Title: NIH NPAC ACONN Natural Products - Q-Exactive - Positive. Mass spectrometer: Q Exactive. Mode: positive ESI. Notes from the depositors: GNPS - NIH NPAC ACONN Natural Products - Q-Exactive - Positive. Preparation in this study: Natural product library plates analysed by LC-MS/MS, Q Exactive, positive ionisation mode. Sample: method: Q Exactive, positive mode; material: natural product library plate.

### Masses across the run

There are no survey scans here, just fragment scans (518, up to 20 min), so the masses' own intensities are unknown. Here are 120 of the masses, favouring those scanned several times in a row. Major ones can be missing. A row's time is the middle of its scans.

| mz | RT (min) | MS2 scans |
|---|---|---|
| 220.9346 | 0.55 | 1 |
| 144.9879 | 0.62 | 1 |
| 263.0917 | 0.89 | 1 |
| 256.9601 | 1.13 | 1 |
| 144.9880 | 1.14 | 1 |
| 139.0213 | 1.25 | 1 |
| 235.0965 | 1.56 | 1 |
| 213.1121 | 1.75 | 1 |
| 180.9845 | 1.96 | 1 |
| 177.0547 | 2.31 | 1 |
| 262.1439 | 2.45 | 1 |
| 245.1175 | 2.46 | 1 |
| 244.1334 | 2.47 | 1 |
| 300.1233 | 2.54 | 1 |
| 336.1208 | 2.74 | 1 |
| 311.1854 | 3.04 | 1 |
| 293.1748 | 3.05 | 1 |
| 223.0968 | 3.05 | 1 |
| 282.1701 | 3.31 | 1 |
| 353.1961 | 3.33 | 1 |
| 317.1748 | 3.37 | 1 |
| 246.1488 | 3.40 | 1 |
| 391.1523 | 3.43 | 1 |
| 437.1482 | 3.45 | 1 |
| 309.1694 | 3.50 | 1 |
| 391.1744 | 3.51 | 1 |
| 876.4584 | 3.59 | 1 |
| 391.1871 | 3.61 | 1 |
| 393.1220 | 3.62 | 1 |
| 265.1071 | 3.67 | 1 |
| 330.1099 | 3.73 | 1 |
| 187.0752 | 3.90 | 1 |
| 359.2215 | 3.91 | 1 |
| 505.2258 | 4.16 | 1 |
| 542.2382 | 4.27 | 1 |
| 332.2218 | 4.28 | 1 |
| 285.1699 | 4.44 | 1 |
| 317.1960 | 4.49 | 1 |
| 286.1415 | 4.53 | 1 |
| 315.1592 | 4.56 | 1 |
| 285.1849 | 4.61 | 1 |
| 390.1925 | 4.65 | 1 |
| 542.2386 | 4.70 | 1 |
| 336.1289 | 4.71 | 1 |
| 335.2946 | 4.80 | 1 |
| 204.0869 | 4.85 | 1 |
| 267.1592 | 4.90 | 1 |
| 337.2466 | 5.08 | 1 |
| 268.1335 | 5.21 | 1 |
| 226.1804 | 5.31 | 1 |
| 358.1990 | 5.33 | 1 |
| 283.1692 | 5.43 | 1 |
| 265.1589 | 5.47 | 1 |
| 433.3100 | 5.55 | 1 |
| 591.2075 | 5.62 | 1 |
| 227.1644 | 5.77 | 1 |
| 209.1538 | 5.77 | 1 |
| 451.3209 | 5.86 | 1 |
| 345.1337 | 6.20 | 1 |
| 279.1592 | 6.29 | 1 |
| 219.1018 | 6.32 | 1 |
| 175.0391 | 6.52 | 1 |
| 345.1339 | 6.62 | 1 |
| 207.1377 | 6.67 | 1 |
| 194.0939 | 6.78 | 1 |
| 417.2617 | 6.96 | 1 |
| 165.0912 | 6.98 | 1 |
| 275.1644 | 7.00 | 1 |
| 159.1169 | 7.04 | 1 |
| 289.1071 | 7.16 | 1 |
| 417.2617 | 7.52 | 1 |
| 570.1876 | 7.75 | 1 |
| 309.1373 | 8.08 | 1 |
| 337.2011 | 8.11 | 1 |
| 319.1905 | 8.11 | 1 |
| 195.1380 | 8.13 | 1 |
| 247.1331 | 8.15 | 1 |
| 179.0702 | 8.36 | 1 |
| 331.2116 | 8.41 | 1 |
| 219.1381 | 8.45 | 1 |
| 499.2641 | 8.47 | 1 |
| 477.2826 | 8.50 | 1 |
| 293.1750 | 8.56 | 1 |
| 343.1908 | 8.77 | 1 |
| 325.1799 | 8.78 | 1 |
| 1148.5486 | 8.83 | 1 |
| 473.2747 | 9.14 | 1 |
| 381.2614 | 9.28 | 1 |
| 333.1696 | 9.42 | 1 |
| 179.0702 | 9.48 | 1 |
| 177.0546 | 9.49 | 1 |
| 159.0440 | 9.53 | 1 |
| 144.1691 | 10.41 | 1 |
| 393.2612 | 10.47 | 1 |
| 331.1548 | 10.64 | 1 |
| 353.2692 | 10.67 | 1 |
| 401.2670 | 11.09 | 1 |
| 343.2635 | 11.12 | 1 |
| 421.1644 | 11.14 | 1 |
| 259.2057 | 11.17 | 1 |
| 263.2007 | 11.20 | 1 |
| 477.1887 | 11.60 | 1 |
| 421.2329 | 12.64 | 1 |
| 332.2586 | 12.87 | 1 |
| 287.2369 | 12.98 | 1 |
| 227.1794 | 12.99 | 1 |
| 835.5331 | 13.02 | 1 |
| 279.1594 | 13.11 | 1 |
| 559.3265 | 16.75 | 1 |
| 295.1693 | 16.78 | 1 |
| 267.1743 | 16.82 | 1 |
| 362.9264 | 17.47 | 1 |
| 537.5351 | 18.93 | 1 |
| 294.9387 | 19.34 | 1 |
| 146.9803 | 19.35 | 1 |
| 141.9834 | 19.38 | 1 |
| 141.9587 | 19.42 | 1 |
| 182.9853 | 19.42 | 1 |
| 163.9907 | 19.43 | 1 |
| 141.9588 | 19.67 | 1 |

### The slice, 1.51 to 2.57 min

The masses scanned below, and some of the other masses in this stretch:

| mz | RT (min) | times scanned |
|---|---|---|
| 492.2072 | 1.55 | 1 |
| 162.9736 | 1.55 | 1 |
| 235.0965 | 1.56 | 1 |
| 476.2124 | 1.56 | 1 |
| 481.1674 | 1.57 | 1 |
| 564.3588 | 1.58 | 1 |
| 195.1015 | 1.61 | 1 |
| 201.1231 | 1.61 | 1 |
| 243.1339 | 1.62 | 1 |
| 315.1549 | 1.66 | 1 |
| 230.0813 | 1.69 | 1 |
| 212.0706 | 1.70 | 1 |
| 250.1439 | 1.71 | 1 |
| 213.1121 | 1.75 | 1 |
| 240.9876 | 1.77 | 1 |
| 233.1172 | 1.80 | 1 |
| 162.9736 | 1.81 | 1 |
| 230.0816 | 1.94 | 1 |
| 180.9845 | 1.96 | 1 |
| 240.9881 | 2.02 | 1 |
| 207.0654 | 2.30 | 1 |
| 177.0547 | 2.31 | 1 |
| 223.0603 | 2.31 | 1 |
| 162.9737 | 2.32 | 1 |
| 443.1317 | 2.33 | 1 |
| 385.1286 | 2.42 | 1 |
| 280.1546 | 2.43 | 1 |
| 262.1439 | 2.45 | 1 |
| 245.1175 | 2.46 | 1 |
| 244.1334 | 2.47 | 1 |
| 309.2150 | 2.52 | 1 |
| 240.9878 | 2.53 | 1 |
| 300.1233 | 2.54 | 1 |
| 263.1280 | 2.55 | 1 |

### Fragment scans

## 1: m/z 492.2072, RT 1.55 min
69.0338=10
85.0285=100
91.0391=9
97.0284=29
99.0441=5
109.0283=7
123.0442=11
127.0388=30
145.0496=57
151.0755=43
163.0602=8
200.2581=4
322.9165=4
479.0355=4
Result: [M+NH4]+ of C21H30O12; probably C=CCc1ccc(OC2OC(COC3OC(CO)C(O)C(O)C3O)C(O)C(O)C2O)c(O)c1 or a near isomer.
Peak formulas, by exact mass:
- 69.0338: C4H5O+
- 85.0285: C4H5O2+
- 91.0391: C3H7O3+
- 97.0284: C5H5O2+
- 99.0441: C5H7O2+
- 109.0283: C6H5O2+
- 123.0442: C7H7O2+
- 127.0388: C6H7O3+
- 145.0496: C6H9O4+
- 151.0755: C9H11O2+
- 163.0602: C6H11O5+

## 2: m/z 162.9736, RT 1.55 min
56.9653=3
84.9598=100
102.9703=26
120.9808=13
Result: Likely inorganic or metal-containing ion.

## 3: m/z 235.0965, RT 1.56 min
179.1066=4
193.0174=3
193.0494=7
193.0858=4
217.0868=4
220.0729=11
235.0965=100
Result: The ion is C13H15O4+.
Peak formulas, by exact mass:
- 179.1066: C11H15O2+ (loss of C2O2)
- 193.0494: C10H9O4+ (loss of C3H6)
- 193.0858: C11H13O3+ (loss of C2H2O)
- 217.0868: C13H13O3+ (loss of H2O)
- 220.0729: C12H12O4+•
- 235.0965: precursor

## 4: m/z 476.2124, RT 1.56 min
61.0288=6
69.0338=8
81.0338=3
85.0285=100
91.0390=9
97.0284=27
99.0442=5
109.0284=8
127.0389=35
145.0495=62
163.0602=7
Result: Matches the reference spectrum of 2-(hydroxymethyl)-6-[[3,4,5-trihydroxy-6-(4-prop-2-enylphenoxy)oxan-2-yl]methoxy]oxane-3,4,5-triol. Formula C21H30O11, ion [M+NH4]+, structure OC1C(OCC2OC(Oc3ccc(CC=C)cc3)C(O)C(O)C2O)OC(CO)C(O)C1O. Regioisomers cannot be ruled out by MS2.
Peak formulas, by exact mass:
- 61.0288: C2H5O2+
- 69.0338: C4H5O+
- 81.0338: C5H5O+
- 85.0285: C4H5O2+
- 91.0390: C3H7O3+
- 97.0284: C5H5O2+
- 99.0442: C5H7O2+
- 109.0284: C6H5O2+
- 127.0389: C6H7O3+
- 145.0495: C6H9O4+
- 163.0602: C6H11O5+

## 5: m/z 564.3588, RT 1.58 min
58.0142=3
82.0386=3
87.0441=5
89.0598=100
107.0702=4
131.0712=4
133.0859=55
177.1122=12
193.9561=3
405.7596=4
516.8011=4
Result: [M+NH4]+ of C24H50O13: dodecaethylene glycol, OCCOCCOCCOCCOCCOCCOCCOCCOCCOCCOCCOCCO, or an isomer much like it.
Peak formulas, by exact mass:
- 87.0441: C4H7O2+
- 89.0598: C4H9O2+
- 107.0702: C4H11O3+
- 133.0859: C6H13O3+
- 177.1122: C8H17O4+
Chance of each structure for C24H50O13 [M+NH4]+:
- 0.48 dodecaethylene glycol, OCCOCCOCCOCCOCCOCCOCCOCCOCCOCCOCCOCCO
- 0.52 none of these

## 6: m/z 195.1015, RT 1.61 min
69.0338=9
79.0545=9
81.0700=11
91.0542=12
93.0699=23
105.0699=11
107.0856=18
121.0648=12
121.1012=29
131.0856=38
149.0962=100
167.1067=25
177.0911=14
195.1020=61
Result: The ion is C11H15O3+.
Peak formulas, by exact mass:
- 69.0338: C4H5O+ (loss of C7H10O2)
- 79.0545: C6H7+ (loss of C5H8O3)
- 81.0700: C6H9+ (loss of C5H6O3)
- 91.0542: C7H7+ (loss of C4H8O3)
- 93.0699: C7H9+ (loss of C4H6O3)
- 105.0699: C8H9+ (loss of C3H6O3)
- 107.0856: C8H11+ (loss of C3H4O3)
- 121.0648: C8H9O+ (loss of C3H6O2)
- 121.1012: C9H13+ (loss of C2H2O3)
- 131.0856: C10H11+ (loss of CH2O2 + H2O)
- 149.0962: C10H13O+ (loss of CH2O2)
- 167.1067: C10H15O2+ (loss of CO)
- 177.0911: C11H13O2+ (loss of H2O)
- 195.1020: precursor

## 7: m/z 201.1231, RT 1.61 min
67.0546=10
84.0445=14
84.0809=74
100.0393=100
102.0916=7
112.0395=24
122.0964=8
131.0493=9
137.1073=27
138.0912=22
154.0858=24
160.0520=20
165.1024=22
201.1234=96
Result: [M+H]+ of C9H16N2O3; best candidate, uncertain: 1-[5-(hydroxyamino)pentyl]pyrrolidine-2,5-dione, O=C1CCC(=O)N1CCCCCNO.
Peak formulas, by exact mass:
- 67.0546: C5H7+ (loss of C4H10N2O3)
- 84.0445: C4H6NO+ (loss of C5H11NO2)
- 84.0809: C5H10N+ (loss of C4H7NO3)
- 100.0393: C4H6NO2+ (loss of C5H11NO)
- 102.0916: C5H12NO+ (loss of C4H5NO2)
- 112.0395: C5H6NO2+ (loss of C4H11NO)
- 122.0964: C8H12N+ (loss of CH5NO3)
- 137.1073: C8H13N2+ (loss of CH2O2 + H2O)
- 138.0912: C8H12NO+ (loss of CH5NO2)
- 154.0858: C8H12NO2+ (loss of CH5NO)
- 165.1024: C9H13N2O+ (loss of 2 H2O)
- 201.1234: precursor
Chance of each structure for C9H16N2O3 [M+H]+:
- 0.65 1-[5-(hydroxyamino)pentyl]pyrrolidine-2,5-dione, O=C1CCC(=O)N1CCCCCNO
- 0.35 none of these

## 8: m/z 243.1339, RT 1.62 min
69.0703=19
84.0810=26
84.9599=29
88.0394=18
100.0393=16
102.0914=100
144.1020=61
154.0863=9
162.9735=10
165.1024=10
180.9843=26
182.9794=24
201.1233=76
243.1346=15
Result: [M+H]+ of C11H18N2O4; best candidate, uncertain: CC(=O)N(O)CCCCCn1c(O)ccc1O.
Peak formulas, by exact mass:
- 69.0703: C5H9+ (loss of C6H10N2O4)
- 84.0810: C5H10N+ (loss of C6H9NO4)
- 88.0394: C3H6NO2+ (loss of C8H13NO2)
- 100.0393: C4H6NO2+ (loss of C7H13NO2)
- 102.0914: C5H12NO+ (loss of C6H7NO3)
- 144.1020: C7H14NO2+ (loss of C4H5NO2)
- 154.0863: C8H12NO2+ (loss of C3H7NO2)
- 165.1024: C9H13N2O+ (loss of C2H6O3)
- 201.1233: C9H17N2O3+ (loss of C2H2O)
- 243.1346: precursor
Chance of each structure for C11H18N2O4 [M+H]+:
- 0.67 CC(=O)N(O)CCCCCn1c(O)ccc1O
- 0.33 none of these

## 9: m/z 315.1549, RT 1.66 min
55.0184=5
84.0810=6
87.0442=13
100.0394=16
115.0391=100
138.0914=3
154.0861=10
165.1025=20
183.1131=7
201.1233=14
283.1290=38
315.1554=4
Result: Likely formula C14H22N2O6 ([M+H]+, ion C14H23N2O6+).
Peak formulas, by exact mass:
- 55.0184: C3H3O+
- 84.0810: C5H10N+
- 87.0442: C4H7O2+
- 100.0394: C4H6NO2+
- 115.0391: C5H7O3+
- 154.0861: C8H12NO2+ (loss of C6H11NO4)
- 165.1025: C9H13N2O+ (loss of C5H10O5)
- 183.1131: C9H15N2O2+ (loss of C5H8O4)
- 201.1233: C9H17N2O3+ (loss of C5H6O3)
- 283.1290: C13H19N2O5+ (loss of CH4O)
- 315.1554: precursor

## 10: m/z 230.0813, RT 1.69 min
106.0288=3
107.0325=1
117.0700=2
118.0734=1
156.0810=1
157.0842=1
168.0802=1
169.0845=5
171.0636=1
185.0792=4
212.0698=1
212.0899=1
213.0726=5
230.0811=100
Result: Likely formula C13H11NO3 ([M+H]+, ion C13H12NO3+).

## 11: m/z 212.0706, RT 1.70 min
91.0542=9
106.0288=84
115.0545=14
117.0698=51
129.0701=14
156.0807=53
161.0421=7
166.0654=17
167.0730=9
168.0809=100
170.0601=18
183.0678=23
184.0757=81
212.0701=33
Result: Comes out with scan 10, and the two masses fit one molecule, C13H11NO3, as [M+H]+ there and [M+H-H2O]+ here. So this ion is probably C13H10NO2+.
Peak formulas, by exact mass:
- 91.0542: C7H7+ (loss of C6H3NO2)
- 106.0288: C6H4NO+ (loss of C7H6O)
- 115.0545: C9H7+ (loss of C4H3NO2)
- 129.0701: C10H9+ (loss of C3HNO2)
- 156.0807: C11H10N+ (loss of C2O2)
- 166.0654: C12H8N+ (loss of CH2O2)
- 168.0809: C12H10N+ (loss of CO2)
- 170.0601: C11H8NO+ (loss of C2H2O)
- 183.0678: C12H9NO+•
- 184.0757: C12H10NO+ (loss of CO)
- 212.0701: precursor

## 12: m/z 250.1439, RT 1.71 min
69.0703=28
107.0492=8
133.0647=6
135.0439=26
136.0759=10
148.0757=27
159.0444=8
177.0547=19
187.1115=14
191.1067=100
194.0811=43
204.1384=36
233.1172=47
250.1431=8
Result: [M+H]+, C14H19NO3, CC(C)=CCc1cc(CC(N)C(=O)O)ccc1O, 3-dimethylallyl-l-tyrosine [level 2].
Peak formulas, by exact mass:
- 69.0703: C5H9+ (piece *CC=C(C)C)
- 107.0492: C7H7O+ hydroxybenzyl
- 133.0647: C9H9O+ (loss of C5H11NO2)
- 135.0439: C8H7O2+ (loss of C6H13NO)
- 136.0759: C8H10NO+ tyrosine immonium
- 148.0757: C9H10NO+ (loss of C5H10O2)
- 177.0547: C10H9O3+ (loss of C4H11N)
- 187.1115: C13H15O+ (loss of CH5NO2)
- 191.1067: C12H15O2+ (loss of C2H5NO)
- 194.0811: C10H12NO3+ (piece *Cc1cc(CC(N)C(=O)O)ccc1O)
- 204.1384: C13H18NO+ (loss of CH2O2)
- 233.1172: C14H17O3+ (loss of NH3)
- 250.1431: precursor

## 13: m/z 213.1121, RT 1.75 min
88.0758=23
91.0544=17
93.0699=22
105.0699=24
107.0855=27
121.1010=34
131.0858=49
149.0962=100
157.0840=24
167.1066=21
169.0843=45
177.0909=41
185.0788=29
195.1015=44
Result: The ion is C11H17O4+.
Peak formulas, by exact mass:
- 91.0544: C7H7+ (loss of C4H10O4)
- 93.0699: C7H9+ (loss of C4H8O4)
- 105.0699: C8H9+ (loss of C3H8O4)
- 107.0855: C8H11+ (loss of C3H6O4)
- 121.1010: C9H13+ (loss of C2H4O4)
- 131.0858: C10H11+
- 149.0962: C10H13O+ (loss of CH2O2 + H2O)
- 167.1066: C10H15O2+ (loss of CH2O2)
- 177.0909: C11H13O2+ (loss of 2 H2O)
- 195.1015: C11H15O3+ (loss of H2O)

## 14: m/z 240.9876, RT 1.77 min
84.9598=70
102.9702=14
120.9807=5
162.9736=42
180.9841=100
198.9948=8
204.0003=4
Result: Likely inorganic or metal-containing ion. A better scan would help confirm this.

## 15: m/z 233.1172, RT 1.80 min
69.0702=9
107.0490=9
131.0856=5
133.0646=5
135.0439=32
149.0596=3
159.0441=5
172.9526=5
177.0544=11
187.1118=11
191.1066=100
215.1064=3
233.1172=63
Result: The ion is C14H17O3+.
Peak formulas, by exact mass:
- 69.0702: C5H9+ (loss of C9H8O3)
- 107.0490: C7H7O+ (loss of C7H10O2)
- 131.0856: C10H11+ (loss of C4H6O3)
- 133.0646: C9H9O+ (loss of C5H8O2)
- 135.0439: C8H7O2+ (loss of C6H10O)
- 159.0441: C10H7O2+ (loss of C4H10O)
- 177.0544: C10H9O3+ (loss of C4H8)
- 187.1118: C13H15O+ (loss of CH2O2)
- 191.1066: C12H15O2+ (loss of C2H2O)
- 233.1172: precursor

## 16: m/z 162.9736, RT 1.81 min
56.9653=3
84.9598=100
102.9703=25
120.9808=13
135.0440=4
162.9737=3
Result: Likely inorganic or metal-containing ion.

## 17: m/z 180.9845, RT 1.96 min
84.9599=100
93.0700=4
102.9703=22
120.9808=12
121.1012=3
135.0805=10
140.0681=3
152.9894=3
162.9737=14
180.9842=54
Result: Reads as calcium adduct ion (CaC3H9O4S+).

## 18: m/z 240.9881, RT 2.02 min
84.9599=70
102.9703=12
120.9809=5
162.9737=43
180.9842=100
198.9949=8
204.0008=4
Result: Tentative composition C7H7FN2NaOS2+. A better scan would help confirm this.
Peak formulas, by exact mass:
- 180.9842: C5H3FN2NaOS+ (loss of C2H4S)

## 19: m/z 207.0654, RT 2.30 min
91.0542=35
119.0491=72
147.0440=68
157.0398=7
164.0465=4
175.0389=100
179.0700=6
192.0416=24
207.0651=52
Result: Level 2: Sinapic acid | C11H12O5 | [M+H-H2O]+ | c1(OC)cc(C=CC(=O)O)cc(OC)c1O.
Peak formulas, by exact mass:
- 91.0542: C7H7+ benzyl/tropylium
- 119.0491: C8H7O+ (loss of C3H4O3)
- 147.0440: C9H7O2+ coumaroyl acylium
- 175.0389: C10H7O3+ (loss of CH4O)
- 179.0700: C10H11O3+ (loss of CO)
- 192.0416: C10H8O4+•
- 207.0651: precursor

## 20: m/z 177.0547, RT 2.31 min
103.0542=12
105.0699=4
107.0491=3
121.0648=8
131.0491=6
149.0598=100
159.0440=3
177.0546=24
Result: The ion is C10H9O3+.
Peak formulas, by exact mass:
- 103.0542: C8H7+ (loss of C2H2O3)
- 105.0699: C8H9+ (loss of C2O3)
- 121.0648: C8H9O+ (loss of C2O2)
- 131.0491: C9H7O+ (loss of CH2O2)
- 149.0598: C9H9O2+ (loss of CO)
- 177.0546: precursor

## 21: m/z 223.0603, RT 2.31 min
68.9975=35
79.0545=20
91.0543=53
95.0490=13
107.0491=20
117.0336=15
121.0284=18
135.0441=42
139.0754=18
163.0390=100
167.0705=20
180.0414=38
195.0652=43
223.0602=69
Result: The ion is C11H11O5+.
Peak formulas, by exact mass:
- 68.9975: C3HO2+ (loss of C8H10O3)
- 79.0545: C6H7+ (loss of C5H4O5)
- 91.0543: C7H7+ (loss of C4H4O5)
- 95.0490: C6H7O+ (loss of C5H4O4)
- 107.0491: C7H7O+ (loss of C4H4O4)
- 117.0336: C8H5O+ (loss of C3H6O4)
- 121.0284: C7H5O2+ (loss of C4H6O3)
- 135.0441: C8H7O2+ (loss of C3H4O3)
- 139.0754: C8H11O2+ (loss of C3O3)
- 163.0390: C9H7O3+ (loss of C2H4O2)
- 167.0705: C9H11O3+ (loss of C2O2)
- 180.0414: C9H8O4+•
- 195.0652: C10H11O4+ (loss of CO)
- 223.0602: precursor

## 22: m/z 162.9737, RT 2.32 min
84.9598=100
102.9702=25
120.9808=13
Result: Likely inorganic or metal-containing ion.

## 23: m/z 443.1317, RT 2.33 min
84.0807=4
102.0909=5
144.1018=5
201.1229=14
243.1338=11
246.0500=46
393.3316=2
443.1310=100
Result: Fragments with one fitting formula: 144.1018 C7H14NO2+, 102.0909 C5H12NO+, 84.0807 C5H10N+.

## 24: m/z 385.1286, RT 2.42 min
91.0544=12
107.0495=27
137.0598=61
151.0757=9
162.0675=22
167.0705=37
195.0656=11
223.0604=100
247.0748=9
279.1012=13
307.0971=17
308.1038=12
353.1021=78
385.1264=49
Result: The ion is C21H21O7+.
Peak formulas, by exact mass:
- 91.0544: C7H7+
- 107.0495: C7H7O+
- 137.0598: C8H9O2+
- 151.0757: C9H11O2+
- 162.0675: C10H10O2+•
- 167.0705: C9H11O3+
- 195.0656: C10H11O4+ (loss of C11H10O3)
- 223.0604: C11H11O5+ (loss of C10H10O2)
- 247.0748: C17H11O2+ (loss of C4H10O5)
- 279.1012: C18H15O3+ (loss of C3H6O4)
- 307.0971: C19H15O4+ (loss of C2H6O3)
- 308.1038: C19H16O4+•
- 353.1021: C20H17O6+ (loss of CH4O)
- 385.1264: precursor

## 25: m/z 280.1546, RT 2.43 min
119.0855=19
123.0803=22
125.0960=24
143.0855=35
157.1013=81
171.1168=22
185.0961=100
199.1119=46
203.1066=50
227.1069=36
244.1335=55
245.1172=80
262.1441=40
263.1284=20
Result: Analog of Cycloheximide (CC1CC(C)C(=O)C(C(O)CC2CC(=O)NC(=O)C2)C1); mass difference -2.0157, -H2. Formula C15H21NO4, [M+H]+. The formula is firmer than the structure.
Peak formulas, by exact mass:
- 119.0855: C9H11+ (loss of C6H11NO4)
- 123.0803: C8H11O+ (loss of C7H11NO3)
- 125.0960: C8H13O+ (loss of C7H9NO3)
- 143.0855: C11H11+ (loss of C4H11NO4)
- 157.1013: C12H13+ (loss of C3H9NO4)
- 171.1168: C13H15+ (loss of C2H7NO4)
- 185.0961: C13H13O+
- 199.1119: C14H15O+
- 203.1066: C13H15O2+ (loss of C2H7NO2)
- 227.1069: C15H15O2+ (loss of 2 H2O + NH3)
- 244.1335: C15H18NO2+ (loss of 2 H2O)
- 245.1172: C15H17O3+ (loss of H2O + NH3)
- 262.1441: C15H20NO3+ (loss of H2O)
- 263.1284: C15H19O4+ (loss of NH3)

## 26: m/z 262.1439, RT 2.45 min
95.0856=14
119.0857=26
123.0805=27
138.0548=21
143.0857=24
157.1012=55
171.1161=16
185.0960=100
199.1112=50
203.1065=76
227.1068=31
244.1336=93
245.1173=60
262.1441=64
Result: Appears at about the same time as scan 25, and the two masses fit one molecule, C15H21NO4, as [M+H]+ there and [M+H-H2O]+ here. The ion is then C15H20NO3+.
Peak formulas, by exact mass:
- 95.0856: C7H11+ (loss of C8H9NO3)
- 119.0857: C9H11+ (loss of C6H9NO3)
- 123.0805: C8H11O+ (loss of C7H9NO2)
- 138.0548: C7H8NO2+ (loss of C8H12O)
- 143.0857: C11H11+ (loss of C4H9NO3)
- 157.1012: C12H13+ (loss of C3H7NO3)
- 171.1161: C13H15+ (loss of C2H5NO3)
- 185.0960: C13H13O+ (loss of C2H7NO2)
- 199.1112: C14H15O+ (loss of CH5NO2)
- 203.1065: C13H15O2+ (loss of C2H5NO)
- 227.1068: C15H15O2+ (loss of H2O + NH3)
- 244.1336: C15H18NO2+ (loss of H2O)
- 245.1173: C15H17O3+ (loss of NH3)
- 262.1441: precursor

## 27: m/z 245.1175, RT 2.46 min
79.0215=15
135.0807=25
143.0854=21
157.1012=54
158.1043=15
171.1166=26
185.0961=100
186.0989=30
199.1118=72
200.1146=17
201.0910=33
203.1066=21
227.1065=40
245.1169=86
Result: The ion is C15H17O3+.
Peak formulas, by exact mass:
- 135.0807: C9H11O+ (loss of C6H6O2)
- 143.0854: C11H11+ (loss of C4H6O3)
- 157.1012: C12H13+ (loss of C3H4O3)
- 171.1166: C13H15+ (loss of C2H2O3)
- 185.0961: C13H13O+ (loss of C2H4O2)
- 199.1118: C14H15O+ (loss of CH2O2)
- 201.0910: C13H13O2+ (loss of C2H4O)
- 203.1066: C13H15O2+ (loss of C2H2O)
- 227.1065: C15H15O2+ (loss of H2O)
- 245.1169: precursor

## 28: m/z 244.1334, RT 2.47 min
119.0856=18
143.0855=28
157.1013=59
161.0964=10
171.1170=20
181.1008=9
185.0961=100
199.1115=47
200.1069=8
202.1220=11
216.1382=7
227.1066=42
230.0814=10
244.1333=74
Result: Appears at about the same time as scan 25, and the two masses fit one molecule, C15H21NO4, as [M+H]+ there and [M+H-2H2O]+ here. The ion is then C15H18NO2+.
Peak formulas, by exact mass:
- 119.0856: C9H11+ (loss of C6H7NO2)
- 143.0855: C11H11+ (loss of C4H7NO2)
- 157.1013: C12H13+ (loss of C3H5NO2)
- 161.0964: C11H13O+ (loss of C4H5NO)
- 171.1170: C13H15+ (loss of C2H3NO2)
- 181.1008: C14H13+ (loss of CH5NO2)
- 185.0961: C13H13O+ (loss of C2H5NO)
- 199.1115: C14H15O+ (loss of CH3NO)
- 200.1069: C13H14NO+ (loss of C2H4O)
- 202.1220: C13H16NO+ (loss of C2H2O)
- 216.1382: C14H18NO+ (loss of CO)
- 227.1066: C15H15O2+ (loss of NH3)
- 244.1333: precursor

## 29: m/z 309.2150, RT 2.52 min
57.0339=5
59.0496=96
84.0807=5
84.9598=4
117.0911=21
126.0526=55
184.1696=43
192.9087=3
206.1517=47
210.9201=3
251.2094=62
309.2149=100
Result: Fragments with one fitting formula: 117.0911 C6H13O2+, 84.0807 C5H10N+, 59.0496 C3H7O+, 57.0339 C3H5O+.

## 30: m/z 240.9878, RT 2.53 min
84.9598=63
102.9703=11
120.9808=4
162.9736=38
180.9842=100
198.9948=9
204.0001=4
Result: Likely inorganic or metal-containing ion. A better scan would help confirm this.

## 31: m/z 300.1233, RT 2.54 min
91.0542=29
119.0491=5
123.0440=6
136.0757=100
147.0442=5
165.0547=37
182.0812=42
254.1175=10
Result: Likely formula C17H17NO4 ([M+H]+, ion C17H18NO4+). Class: Carboxylic acids and derivatives.
Peak formulas, by exact mass:
- 91.0542: C7H7+
- 119.0491: C8H7O+ (loss of C9H11NO3)
- 123.0440: C7H7O2+ (loss of C10H11NO2)
- 136.0757: C8H10NO+ (loss of C9H8O3)
- 147.0442: C9H7O2+ (loss of C8H11NO2)
- 165.0547: C9H9O3+ (loss of C8H9NO)
- 182.0812: C9H12NO3+ (loss of C8H6O)
- 254.1175: C16H16NO2+ (loss of CH2O2)

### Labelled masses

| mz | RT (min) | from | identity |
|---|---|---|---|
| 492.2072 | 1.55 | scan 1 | likely C=CCc1ccc(OC2OC(COC3OC(CO)C(O)C(O)C3O)C(O)C(O)C2O)c(O)c1 or an isomer, C21H30O12 [M+NH4]+ |
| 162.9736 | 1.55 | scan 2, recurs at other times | probably an inorganic or metal-containing ion (perhaps background, or a peak's tail) |
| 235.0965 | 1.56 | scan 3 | C13H15O4+ |
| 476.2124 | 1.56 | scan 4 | putatively 2-(hydroxymethyl)-6-[[3,4,5-trihydroxy-6-(4-prop-2-enylphenoxy)oxan-2-yl]methoxy]oxane-3,4,5-triol or an isomer, C21H30O11 [M+NH4]+ |
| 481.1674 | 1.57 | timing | probably [M+Na]+ of the molecule that gives 476.2124 (C21H30O11) |
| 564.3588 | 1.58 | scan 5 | dodecaethylene glycol or an isomer, C24H50O13 [M+NH4]+, usually a lab contaminant |
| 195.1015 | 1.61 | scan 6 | C11H15O3+ |
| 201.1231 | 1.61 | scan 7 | tentatively 1-[5-(hydroxyamino)pentyl]pyrrolidine-2,5-dione, C9H16N2O3 [M+H]+ |
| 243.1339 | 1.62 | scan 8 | tentatively CC(=O)N(O)CCCCCn1c(O)ccc1O, C11H18N2O4 [M+H]+ |
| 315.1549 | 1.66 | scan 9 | probably C14H22N2O6 [M+H]+ |
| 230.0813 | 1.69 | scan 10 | probably C13H11NO3 [M+H]+ |
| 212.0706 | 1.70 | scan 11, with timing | probably [M+H-H2O]+ of the molecule that gives 230.0813 (C13H11NO3) |
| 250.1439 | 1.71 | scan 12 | putatively 3-dimethylallyl-l-tyrosine, C14H19NO3 [M+H]+ |
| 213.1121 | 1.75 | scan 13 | C11H17O4+ |
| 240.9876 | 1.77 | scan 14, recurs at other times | probably an inorganic or metal-containing ion (perhaps background, or a peak's tail) |
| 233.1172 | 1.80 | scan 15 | C14H17O3+ |
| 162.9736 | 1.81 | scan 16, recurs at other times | probably an inorganic or metal-containing ion (perhaps background, or a peak's tail) |
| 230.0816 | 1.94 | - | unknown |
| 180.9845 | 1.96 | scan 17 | probably a calcium adduct ion |
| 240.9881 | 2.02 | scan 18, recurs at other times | tentatively C7H7FN2NaOS2+ (perhaps background, or a peak's tail) |
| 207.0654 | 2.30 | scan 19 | putatively Sinapic acid, C11H12O5 [M+H-H2O]+ |
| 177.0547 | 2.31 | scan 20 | C10H9O3+ |
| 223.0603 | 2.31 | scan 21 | C11H11O5+ |
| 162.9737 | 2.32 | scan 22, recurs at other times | probably an inorganic or metal-containing ion (perhaps background, or a peak's tail) |
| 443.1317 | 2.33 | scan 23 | unknown |
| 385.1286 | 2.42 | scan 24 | C21H21O7+ |
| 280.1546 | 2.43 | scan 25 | probably C15H21NO4 [M+H]+ |
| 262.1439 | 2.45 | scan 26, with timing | probably [M+H-H2O]+ of the molecule that gives 280.1546 (C15H21NO4) |
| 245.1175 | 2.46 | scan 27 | C15H17O3+ |
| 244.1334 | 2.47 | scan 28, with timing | probably [M+H-2H2O]+ of the molecule that gives 280.1546 (C15H21NO4) |
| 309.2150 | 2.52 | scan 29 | unknown |
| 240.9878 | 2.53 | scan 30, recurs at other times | probably an inorganic or metal-containing ion (perhaps background, or a peak's tail) |
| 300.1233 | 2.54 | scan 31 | probably C17H17NO4 [M+H]+ |
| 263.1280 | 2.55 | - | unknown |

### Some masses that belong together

- At 1.56 min, 2 masses probably come from one molecule, putatively 2-(hydroxymethyl)-6-[[3,4,5-trihydroxy-6-(4-prop-2-enylphenoxy)oxan-2-yl]methoxy]oxane-3,4,5-triol or an isomer (C21H30O11): 476.2124 [M+NH4]+ and 481.1674 [M+Na]+.
- At 1.69 min, 2 masses probably come from one molecule, C13H11NO3: 230.0813 [M+H]+ and 212.0706 [M+H-H2O]+.
- At 2.43 min, 3 masses probably come from one molecule, C15H21NO4: 280.1546 [M+H]+, 262.1439 [M+H-H2O]+ and 244.1334 [M+H-2H2O]+.